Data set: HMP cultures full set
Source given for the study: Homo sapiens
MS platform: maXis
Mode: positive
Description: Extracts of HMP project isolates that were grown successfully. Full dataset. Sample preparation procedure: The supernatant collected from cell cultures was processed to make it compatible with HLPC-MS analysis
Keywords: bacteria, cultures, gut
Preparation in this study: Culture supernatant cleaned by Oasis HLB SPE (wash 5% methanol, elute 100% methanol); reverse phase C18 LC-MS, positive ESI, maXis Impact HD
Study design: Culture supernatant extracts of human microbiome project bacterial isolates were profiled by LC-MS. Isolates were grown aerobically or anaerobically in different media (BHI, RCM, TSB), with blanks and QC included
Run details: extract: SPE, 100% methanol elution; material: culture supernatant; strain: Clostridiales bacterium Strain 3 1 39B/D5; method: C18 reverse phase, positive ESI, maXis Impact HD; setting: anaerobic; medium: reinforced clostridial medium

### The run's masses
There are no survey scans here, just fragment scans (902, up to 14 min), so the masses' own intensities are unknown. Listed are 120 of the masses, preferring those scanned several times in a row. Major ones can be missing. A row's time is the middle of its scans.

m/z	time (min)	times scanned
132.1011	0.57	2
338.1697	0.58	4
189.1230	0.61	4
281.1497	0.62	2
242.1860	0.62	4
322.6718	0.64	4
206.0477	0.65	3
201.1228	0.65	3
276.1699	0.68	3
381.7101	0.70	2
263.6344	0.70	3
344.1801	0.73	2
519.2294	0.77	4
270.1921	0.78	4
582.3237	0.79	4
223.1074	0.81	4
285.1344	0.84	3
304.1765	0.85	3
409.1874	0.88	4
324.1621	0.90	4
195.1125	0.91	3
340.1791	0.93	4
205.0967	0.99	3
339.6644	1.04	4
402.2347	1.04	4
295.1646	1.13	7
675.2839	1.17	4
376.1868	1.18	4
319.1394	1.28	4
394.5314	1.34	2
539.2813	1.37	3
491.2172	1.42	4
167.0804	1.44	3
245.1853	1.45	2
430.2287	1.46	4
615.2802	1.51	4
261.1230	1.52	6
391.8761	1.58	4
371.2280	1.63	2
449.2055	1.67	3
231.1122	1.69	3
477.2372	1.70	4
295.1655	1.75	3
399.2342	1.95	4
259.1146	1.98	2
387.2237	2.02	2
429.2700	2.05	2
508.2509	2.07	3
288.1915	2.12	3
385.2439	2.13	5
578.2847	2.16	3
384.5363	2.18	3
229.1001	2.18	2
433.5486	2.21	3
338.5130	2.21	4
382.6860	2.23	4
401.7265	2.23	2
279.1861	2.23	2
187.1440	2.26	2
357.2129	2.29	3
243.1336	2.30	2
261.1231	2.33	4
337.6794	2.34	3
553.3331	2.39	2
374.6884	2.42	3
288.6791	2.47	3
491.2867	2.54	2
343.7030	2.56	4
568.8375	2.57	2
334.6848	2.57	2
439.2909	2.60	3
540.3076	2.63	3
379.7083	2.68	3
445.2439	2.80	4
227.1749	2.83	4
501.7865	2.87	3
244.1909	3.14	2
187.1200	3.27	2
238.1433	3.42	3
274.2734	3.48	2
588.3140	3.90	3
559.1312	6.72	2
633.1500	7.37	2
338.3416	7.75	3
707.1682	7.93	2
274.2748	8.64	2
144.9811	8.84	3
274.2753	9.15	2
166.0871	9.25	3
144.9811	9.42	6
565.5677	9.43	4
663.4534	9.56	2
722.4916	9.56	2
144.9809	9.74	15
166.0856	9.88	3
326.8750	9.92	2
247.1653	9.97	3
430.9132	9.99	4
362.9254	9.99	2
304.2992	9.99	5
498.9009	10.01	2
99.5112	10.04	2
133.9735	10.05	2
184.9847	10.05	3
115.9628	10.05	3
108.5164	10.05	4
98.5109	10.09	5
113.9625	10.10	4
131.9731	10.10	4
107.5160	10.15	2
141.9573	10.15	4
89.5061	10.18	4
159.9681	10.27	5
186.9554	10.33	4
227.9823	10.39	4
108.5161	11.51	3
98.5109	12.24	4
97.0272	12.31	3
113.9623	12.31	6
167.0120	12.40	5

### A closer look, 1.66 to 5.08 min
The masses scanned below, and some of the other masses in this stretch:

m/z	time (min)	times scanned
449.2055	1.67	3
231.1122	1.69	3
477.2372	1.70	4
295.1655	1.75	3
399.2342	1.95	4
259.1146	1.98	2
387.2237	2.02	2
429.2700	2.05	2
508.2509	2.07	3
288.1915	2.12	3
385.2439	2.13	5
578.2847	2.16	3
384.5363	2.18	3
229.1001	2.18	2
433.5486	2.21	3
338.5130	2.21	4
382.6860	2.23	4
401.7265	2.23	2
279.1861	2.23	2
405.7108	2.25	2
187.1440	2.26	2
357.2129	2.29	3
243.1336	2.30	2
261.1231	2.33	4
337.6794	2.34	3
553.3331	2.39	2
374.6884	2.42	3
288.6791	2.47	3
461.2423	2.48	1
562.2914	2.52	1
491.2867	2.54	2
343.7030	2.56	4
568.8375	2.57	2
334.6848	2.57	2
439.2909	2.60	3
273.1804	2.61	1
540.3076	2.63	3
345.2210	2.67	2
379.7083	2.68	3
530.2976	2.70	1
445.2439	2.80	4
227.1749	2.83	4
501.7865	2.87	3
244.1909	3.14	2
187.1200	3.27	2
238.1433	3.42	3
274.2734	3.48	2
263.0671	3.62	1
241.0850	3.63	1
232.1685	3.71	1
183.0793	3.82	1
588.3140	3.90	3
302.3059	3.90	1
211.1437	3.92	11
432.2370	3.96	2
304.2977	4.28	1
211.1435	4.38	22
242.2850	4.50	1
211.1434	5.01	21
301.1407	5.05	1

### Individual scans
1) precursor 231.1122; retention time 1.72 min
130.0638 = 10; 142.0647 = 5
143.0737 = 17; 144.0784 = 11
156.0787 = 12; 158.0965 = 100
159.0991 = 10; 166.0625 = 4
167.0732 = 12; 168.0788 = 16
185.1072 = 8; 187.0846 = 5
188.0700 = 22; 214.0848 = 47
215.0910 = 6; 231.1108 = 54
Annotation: Level 3: C13H14N2O2 | [M+H]+ | Tetrahydroharman-3-carboxylic acid or isomer | CC1NC(C(=O)O)Cc2c1[nH]c1ccccc21

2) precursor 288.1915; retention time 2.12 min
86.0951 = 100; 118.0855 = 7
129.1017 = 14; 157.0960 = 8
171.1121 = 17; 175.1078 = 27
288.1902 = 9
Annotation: Ion C13H26N3O4+, likely [M+H]+ of C13H25N3O4; structure open.
Chance of each structure for C13H25N3O4 [M+H]+: Gly-Val-Leu, CC(C)CC(NC(=O)C(NC(=O)CN)C(C)C)C(=O)O: 0.10; Gly-Leu-Val, CC(C)CC(NC(=O)CN)C(=O)NC(C(=O)O)C(C)C: 0.08; Leu-Gly-Val, CC(C)CC(N)C(=O)NCC(=O)NC(C(=O)O)C(C)C: 0.07; Gly-Ile-Val, CCC(C)C(NC(=O)CN)C(=O)NC(C(=O)O)C(C)C: 0.06; Gly-Val-Ile, CCC(C)C(NC(=O)C(NC(=O)CN)C(C)C)C(=O)O: 0.05; something else: 0.64

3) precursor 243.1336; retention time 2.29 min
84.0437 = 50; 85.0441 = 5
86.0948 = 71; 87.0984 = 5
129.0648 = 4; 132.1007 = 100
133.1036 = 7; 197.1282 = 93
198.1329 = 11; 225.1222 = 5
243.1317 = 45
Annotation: Assigned product ions: 197.1282 C10H17N2O2+, 132.1007 C6H14NO2+, 84.0437 C4H6NO+. Ion formula C11H19N2O4+; adduct and structure open.
Chance of each structure for C11H18N2O4 [M+H]+: Pyroglutamylleucine, CC(C)CC(NC(=O)C1CCC(=O)N1)C(=O)O: 0.22; CC(C)CC1NC(=O)C(CCC(=O)O)NC1=O: 0.06; PyroglutamylIsoleucine, CCC(C)C(NC(=O)C1CCC(=O)N1)C(=O)O: 0.03; something else: 0.69

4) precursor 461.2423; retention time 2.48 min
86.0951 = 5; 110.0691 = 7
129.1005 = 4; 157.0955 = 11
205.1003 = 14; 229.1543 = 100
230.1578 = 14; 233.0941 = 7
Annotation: Peaks explained: 229.1543 C11H21N2O3+, 157.0955 C7H13N2O2+, 86.0951 C5H12N+. Ion formula C20H37N4O6S+; adduct and structure open.

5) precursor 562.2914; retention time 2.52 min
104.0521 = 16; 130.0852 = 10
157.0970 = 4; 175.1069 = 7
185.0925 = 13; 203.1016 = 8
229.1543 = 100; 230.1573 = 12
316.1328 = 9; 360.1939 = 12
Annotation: Ion C24H44N5O8S+, likely [M+H]+ of C24H43N5O8S; structure open.

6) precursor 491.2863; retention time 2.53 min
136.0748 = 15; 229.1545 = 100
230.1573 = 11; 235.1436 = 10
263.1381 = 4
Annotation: Ion formula C25H39N4O6+; adduct and structure open.

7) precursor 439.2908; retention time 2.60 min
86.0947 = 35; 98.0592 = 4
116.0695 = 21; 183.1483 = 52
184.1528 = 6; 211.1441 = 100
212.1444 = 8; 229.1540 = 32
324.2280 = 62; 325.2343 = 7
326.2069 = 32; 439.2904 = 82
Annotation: Ion C22H39N4O5+, likely [M+H]+ of C22H38N4O5; structure open.
Chance of each structure for C22H38N4O5 [M+H]+: CC(C)CC(N)C(=O)N1CCCC1C(=O)NC(CC(C)C)C(=O)N1CCCC1C(=O)O (in silico): 0.07; CCC(C)C(N)C(=O)N1CCCC1C(=O)NC(CC(C)C)C(=O)N1CCCC1C(=O)O (in silico): 0.04; CCC(C)C(NC(=O)C1CCCN1C(=O)C(N)CC(C)C)C(=O)N1CCCC1C(=O)O (in silico): 0.03; something else: 0.86

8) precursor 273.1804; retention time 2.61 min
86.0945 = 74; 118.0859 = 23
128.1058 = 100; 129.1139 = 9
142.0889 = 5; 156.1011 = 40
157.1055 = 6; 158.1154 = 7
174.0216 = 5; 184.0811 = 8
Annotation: Assigned product ions: 156.1011 C8H14NO2+, 128.1058 C7H14NO+, 118.0859 C5H12NO2+. Ion C13H25N2O4+, likely [M+H]+ of C13H24N2O4; structure open.
Chance of each structure for C13H24N2O4 [M+H]+: CC(=O)NC(CC(C)C)C(=O)NC(C(=O)O)C(C)C: 0.15; something else: 0.85

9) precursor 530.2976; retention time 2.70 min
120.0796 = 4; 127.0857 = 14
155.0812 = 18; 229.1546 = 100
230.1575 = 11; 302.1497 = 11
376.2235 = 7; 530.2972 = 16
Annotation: Ion C27H40N5O6+, likely [M+H]+ of C27H39N5O6; structure open.
Chance of each structure for C27H39N5O6 [M+H]+: CCC(C)C(NC(=O)C1CCCN1C(=O)C(Cc1ccccc1)NC(=O)C1CCCN1C(=O)CN)C(=O)O: 0.49; CC(C)CC(NC(=O)C1CCCN1C(=O)C(Cc1ccccc1)NC(=O)C1CCCN1C(=O)CN)C(=O)O: 0.21; something else: 0.30

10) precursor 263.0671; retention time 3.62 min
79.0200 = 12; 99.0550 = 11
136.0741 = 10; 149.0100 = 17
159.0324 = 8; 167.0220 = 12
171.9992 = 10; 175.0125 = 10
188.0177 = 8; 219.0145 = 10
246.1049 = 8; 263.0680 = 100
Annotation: Ion formula C15H12NaO3+; adduct and structure open. Another ion of the same compound would help confirm this.

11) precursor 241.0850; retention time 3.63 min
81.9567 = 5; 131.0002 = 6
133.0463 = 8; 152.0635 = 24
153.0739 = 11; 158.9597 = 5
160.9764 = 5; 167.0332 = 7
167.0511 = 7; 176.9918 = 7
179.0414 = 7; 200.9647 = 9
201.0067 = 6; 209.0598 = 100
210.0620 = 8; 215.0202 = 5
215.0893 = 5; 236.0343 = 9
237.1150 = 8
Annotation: Likely Methyl 2-benzoylbenzoate, COC(=O)c1ccccc1C(=O)c1ccccc1 (C15H12O3, [M+H]+). This scan alone may not settle the call.
Chance of each structure for C15H12O3 [M+H]+: Methyl 2-benzoylbenzoate, COC(=O)c1ccccc1C(=O)c1ccccc1: 0.72; something else: 0.28

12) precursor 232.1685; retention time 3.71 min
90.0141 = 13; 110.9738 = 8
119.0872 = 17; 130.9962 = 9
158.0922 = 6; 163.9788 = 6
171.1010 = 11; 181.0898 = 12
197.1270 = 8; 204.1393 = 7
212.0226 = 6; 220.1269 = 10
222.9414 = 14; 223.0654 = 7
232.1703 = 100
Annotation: Ion formula C15H22NO+; adduct and structure open. This scan alone may not settle the call.

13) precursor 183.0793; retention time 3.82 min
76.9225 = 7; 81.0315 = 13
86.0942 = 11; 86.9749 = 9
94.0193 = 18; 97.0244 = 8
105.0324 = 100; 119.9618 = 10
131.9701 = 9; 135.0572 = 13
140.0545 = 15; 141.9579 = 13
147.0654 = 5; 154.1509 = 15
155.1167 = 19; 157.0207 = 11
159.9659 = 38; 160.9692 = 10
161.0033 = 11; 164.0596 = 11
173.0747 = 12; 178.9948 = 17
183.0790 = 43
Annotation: Precursor loses C6H6 to 105.0324. Ion formula C13H11O+; adduct and structure open. This scan alone may not settle the call. Some main peaks are unassigned, so the spectrum may be mixed.

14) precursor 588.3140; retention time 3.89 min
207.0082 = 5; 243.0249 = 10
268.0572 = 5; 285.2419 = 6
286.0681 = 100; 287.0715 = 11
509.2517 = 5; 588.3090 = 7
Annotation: Ranked ion formulas (unconfirmed): C30H47NNaO9+, score 0.09.

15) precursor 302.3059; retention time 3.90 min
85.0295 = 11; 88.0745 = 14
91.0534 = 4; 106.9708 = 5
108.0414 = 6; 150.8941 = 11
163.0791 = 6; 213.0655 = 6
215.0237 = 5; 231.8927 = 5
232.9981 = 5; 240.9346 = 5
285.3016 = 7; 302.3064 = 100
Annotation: Tentative composition C18H40NO2+.

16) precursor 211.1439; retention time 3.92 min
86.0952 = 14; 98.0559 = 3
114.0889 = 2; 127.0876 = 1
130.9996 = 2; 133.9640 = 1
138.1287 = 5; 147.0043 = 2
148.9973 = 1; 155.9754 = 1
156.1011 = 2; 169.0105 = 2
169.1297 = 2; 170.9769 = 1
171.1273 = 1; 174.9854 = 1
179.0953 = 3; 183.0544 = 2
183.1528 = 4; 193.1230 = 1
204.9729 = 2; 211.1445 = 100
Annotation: Ion C11H19N2O2+, likely [M+H]+ of C11H18N2O2; structure open.

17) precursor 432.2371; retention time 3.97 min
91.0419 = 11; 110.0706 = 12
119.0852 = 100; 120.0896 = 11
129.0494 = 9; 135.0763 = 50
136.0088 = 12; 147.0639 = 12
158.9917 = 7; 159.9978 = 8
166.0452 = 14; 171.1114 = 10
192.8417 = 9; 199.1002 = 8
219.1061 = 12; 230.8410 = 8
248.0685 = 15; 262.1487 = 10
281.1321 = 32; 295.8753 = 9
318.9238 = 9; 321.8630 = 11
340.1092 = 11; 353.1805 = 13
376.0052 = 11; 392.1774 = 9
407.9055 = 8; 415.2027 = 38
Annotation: Tentative composition C24H34NO6+. This scan alone may not settle the call.

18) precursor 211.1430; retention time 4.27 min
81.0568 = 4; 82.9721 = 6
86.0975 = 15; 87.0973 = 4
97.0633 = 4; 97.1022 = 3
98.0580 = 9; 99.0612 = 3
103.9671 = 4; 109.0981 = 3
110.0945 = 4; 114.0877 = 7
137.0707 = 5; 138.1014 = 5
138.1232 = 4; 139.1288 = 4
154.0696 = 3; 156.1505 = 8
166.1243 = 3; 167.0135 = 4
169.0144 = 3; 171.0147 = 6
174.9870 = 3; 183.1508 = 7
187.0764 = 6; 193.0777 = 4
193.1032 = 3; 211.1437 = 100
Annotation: Tentative composition C11H19N2O2+.

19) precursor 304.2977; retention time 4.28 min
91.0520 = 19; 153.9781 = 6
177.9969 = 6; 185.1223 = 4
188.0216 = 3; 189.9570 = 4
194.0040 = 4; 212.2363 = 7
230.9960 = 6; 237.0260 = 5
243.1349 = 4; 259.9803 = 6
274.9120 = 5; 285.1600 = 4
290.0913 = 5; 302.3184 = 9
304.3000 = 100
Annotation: Ion formula C21H38N+; adduct and structure open. This scan alone may not settle the call.

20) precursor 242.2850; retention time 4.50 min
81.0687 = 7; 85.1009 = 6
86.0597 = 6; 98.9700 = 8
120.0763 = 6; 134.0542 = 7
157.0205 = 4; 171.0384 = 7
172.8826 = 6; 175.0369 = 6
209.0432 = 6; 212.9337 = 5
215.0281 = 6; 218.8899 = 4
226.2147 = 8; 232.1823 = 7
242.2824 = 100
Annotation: Tentative composition C16H36N+. This scan alone may not settle the call.

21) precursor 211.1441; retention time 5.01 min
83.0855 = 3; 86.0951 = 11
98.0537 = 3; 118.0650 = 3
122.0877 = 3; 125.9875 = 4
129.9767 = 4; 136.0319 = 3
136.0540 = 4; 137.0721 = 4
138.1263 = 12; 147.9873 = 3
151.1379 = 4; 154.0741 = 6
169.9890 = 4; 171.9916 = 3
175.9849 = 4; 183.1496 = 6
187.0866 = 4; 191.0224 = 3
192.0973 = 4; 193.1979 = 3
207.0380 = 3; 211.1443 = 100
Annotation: Precursor loses CO to 183.1496. Ion C11H19N2O2+, likely [M+H]+ of C11H18N2O2; structure open.

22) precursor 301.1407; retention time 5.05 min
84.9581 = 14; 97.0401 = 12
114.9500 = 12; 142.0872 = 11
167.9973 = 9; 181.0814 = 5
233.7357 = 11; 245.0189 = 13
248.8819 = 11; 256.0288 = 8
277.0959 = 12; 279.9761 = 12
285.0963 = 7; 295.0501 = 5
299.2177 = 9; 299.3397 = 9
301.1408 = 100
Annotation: Tentative composition C16H22NaO4+. This scan alone may not settle the call.

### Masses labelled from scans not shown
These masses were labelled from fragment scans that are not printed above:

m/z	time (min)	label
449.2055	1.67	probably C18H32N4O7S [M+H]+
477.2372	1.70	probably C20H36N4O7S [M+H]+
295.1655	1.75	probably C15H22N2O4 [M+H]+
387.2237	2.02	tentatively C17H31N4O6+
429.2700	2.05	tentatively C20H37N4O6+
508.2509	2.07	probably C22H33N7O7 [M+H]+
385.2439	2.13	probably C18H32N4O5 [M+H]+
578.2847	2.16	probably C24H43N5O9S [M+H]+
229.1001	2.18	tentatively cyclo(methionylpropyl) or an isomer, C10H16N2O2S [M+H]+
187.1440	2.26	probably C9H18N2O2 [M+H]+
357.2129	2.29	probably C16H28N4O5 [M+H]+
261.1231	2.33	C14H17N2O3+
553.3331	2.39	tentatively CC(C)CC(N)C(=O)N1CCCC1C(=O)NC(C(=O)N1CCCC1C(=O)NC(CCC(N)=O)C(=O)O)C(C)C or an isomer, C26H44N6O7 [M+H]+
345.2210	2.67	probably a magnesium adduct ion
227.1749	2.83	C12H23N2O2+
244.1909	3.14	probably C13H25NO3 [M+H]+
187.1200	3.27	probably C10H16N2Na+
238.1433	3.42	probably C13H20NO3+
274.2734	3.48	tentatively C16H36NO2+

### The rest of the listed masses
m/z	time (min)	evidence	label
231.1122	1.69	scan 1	tentatively Tetrahydroharman-3-carboxylic acid or an isomer, C13H14N2O2 [M+H]+
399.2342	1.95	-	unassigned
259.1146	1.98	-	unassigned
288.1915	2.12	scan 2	probably C13H25N3O4 [M+H]+
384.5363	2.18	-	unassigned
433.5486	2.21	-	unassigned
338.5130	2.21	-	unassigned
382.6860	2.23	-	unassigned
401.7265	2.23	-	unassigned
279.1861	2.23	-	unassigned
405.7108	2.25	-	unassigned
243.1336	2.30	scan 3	C11H19N2O4+
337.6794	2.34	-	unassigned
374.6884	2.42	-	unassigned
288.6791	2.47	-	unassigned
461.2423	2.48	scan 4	C20H37N4O6S+
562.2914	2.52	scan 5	probably C24H43N5O8S [M+H]+
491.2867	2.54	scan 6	C25H39N4O6+
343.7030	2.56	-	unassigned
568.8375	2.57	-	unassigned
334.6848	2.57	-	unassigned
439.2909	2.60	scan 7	probably C22H38N4O5 [M+H]+
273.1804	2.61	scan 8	probably C13H24N2O4 [M+H]+
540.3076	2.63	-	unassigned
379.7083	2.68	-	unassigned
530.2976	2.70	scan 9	probably C27H39N5O6 [M+H]+
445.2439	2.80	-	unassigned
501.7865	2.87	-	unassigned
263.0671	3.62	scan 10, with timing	probably [M+Na]+ of the molecule that gives 241.0850 (likely Methyl 2-benzoylbenzoate), usually a lab contaminant
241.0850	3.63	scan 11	likely Methyl 2-benzoylbenzoate, C15H12O3 [M+H]+, usually a lab contaminant
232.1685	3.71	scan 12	probably C15H22NO+
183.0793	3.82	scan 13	probably C13H11O+ (the spectrum may be mixed)
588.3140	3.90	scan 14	unassigned
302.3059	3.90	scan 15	tentatively C18H40NO2+
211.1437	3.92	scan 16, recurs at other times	probably C11H18N2O2 [M+H]+ (perhaps background, or a peak's tail)
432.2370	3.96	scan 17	tentatively C24H34NO6+
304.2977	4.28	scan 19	probably C21H38N+
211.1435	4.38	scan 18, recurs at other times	tentatively C11H19N2O2+ (perhaps background, or a peak's tail)
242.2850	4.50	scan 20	tentatively C16H36N+
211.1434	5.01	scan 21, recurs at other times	probably C11H18N2O2 [M+H]+ (perhaps background, or a peak's tail)
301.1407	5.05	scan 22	tentatively C16H22NaO4+

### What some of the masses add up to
- At 3.63 min, 2 masses probably come from one molecule, likely Methyl 2-benzoylbenzoate (C15H12O3), usually a lab contaminant: 241.0850 [M+H]+ and 263.0671 [M+Na]+.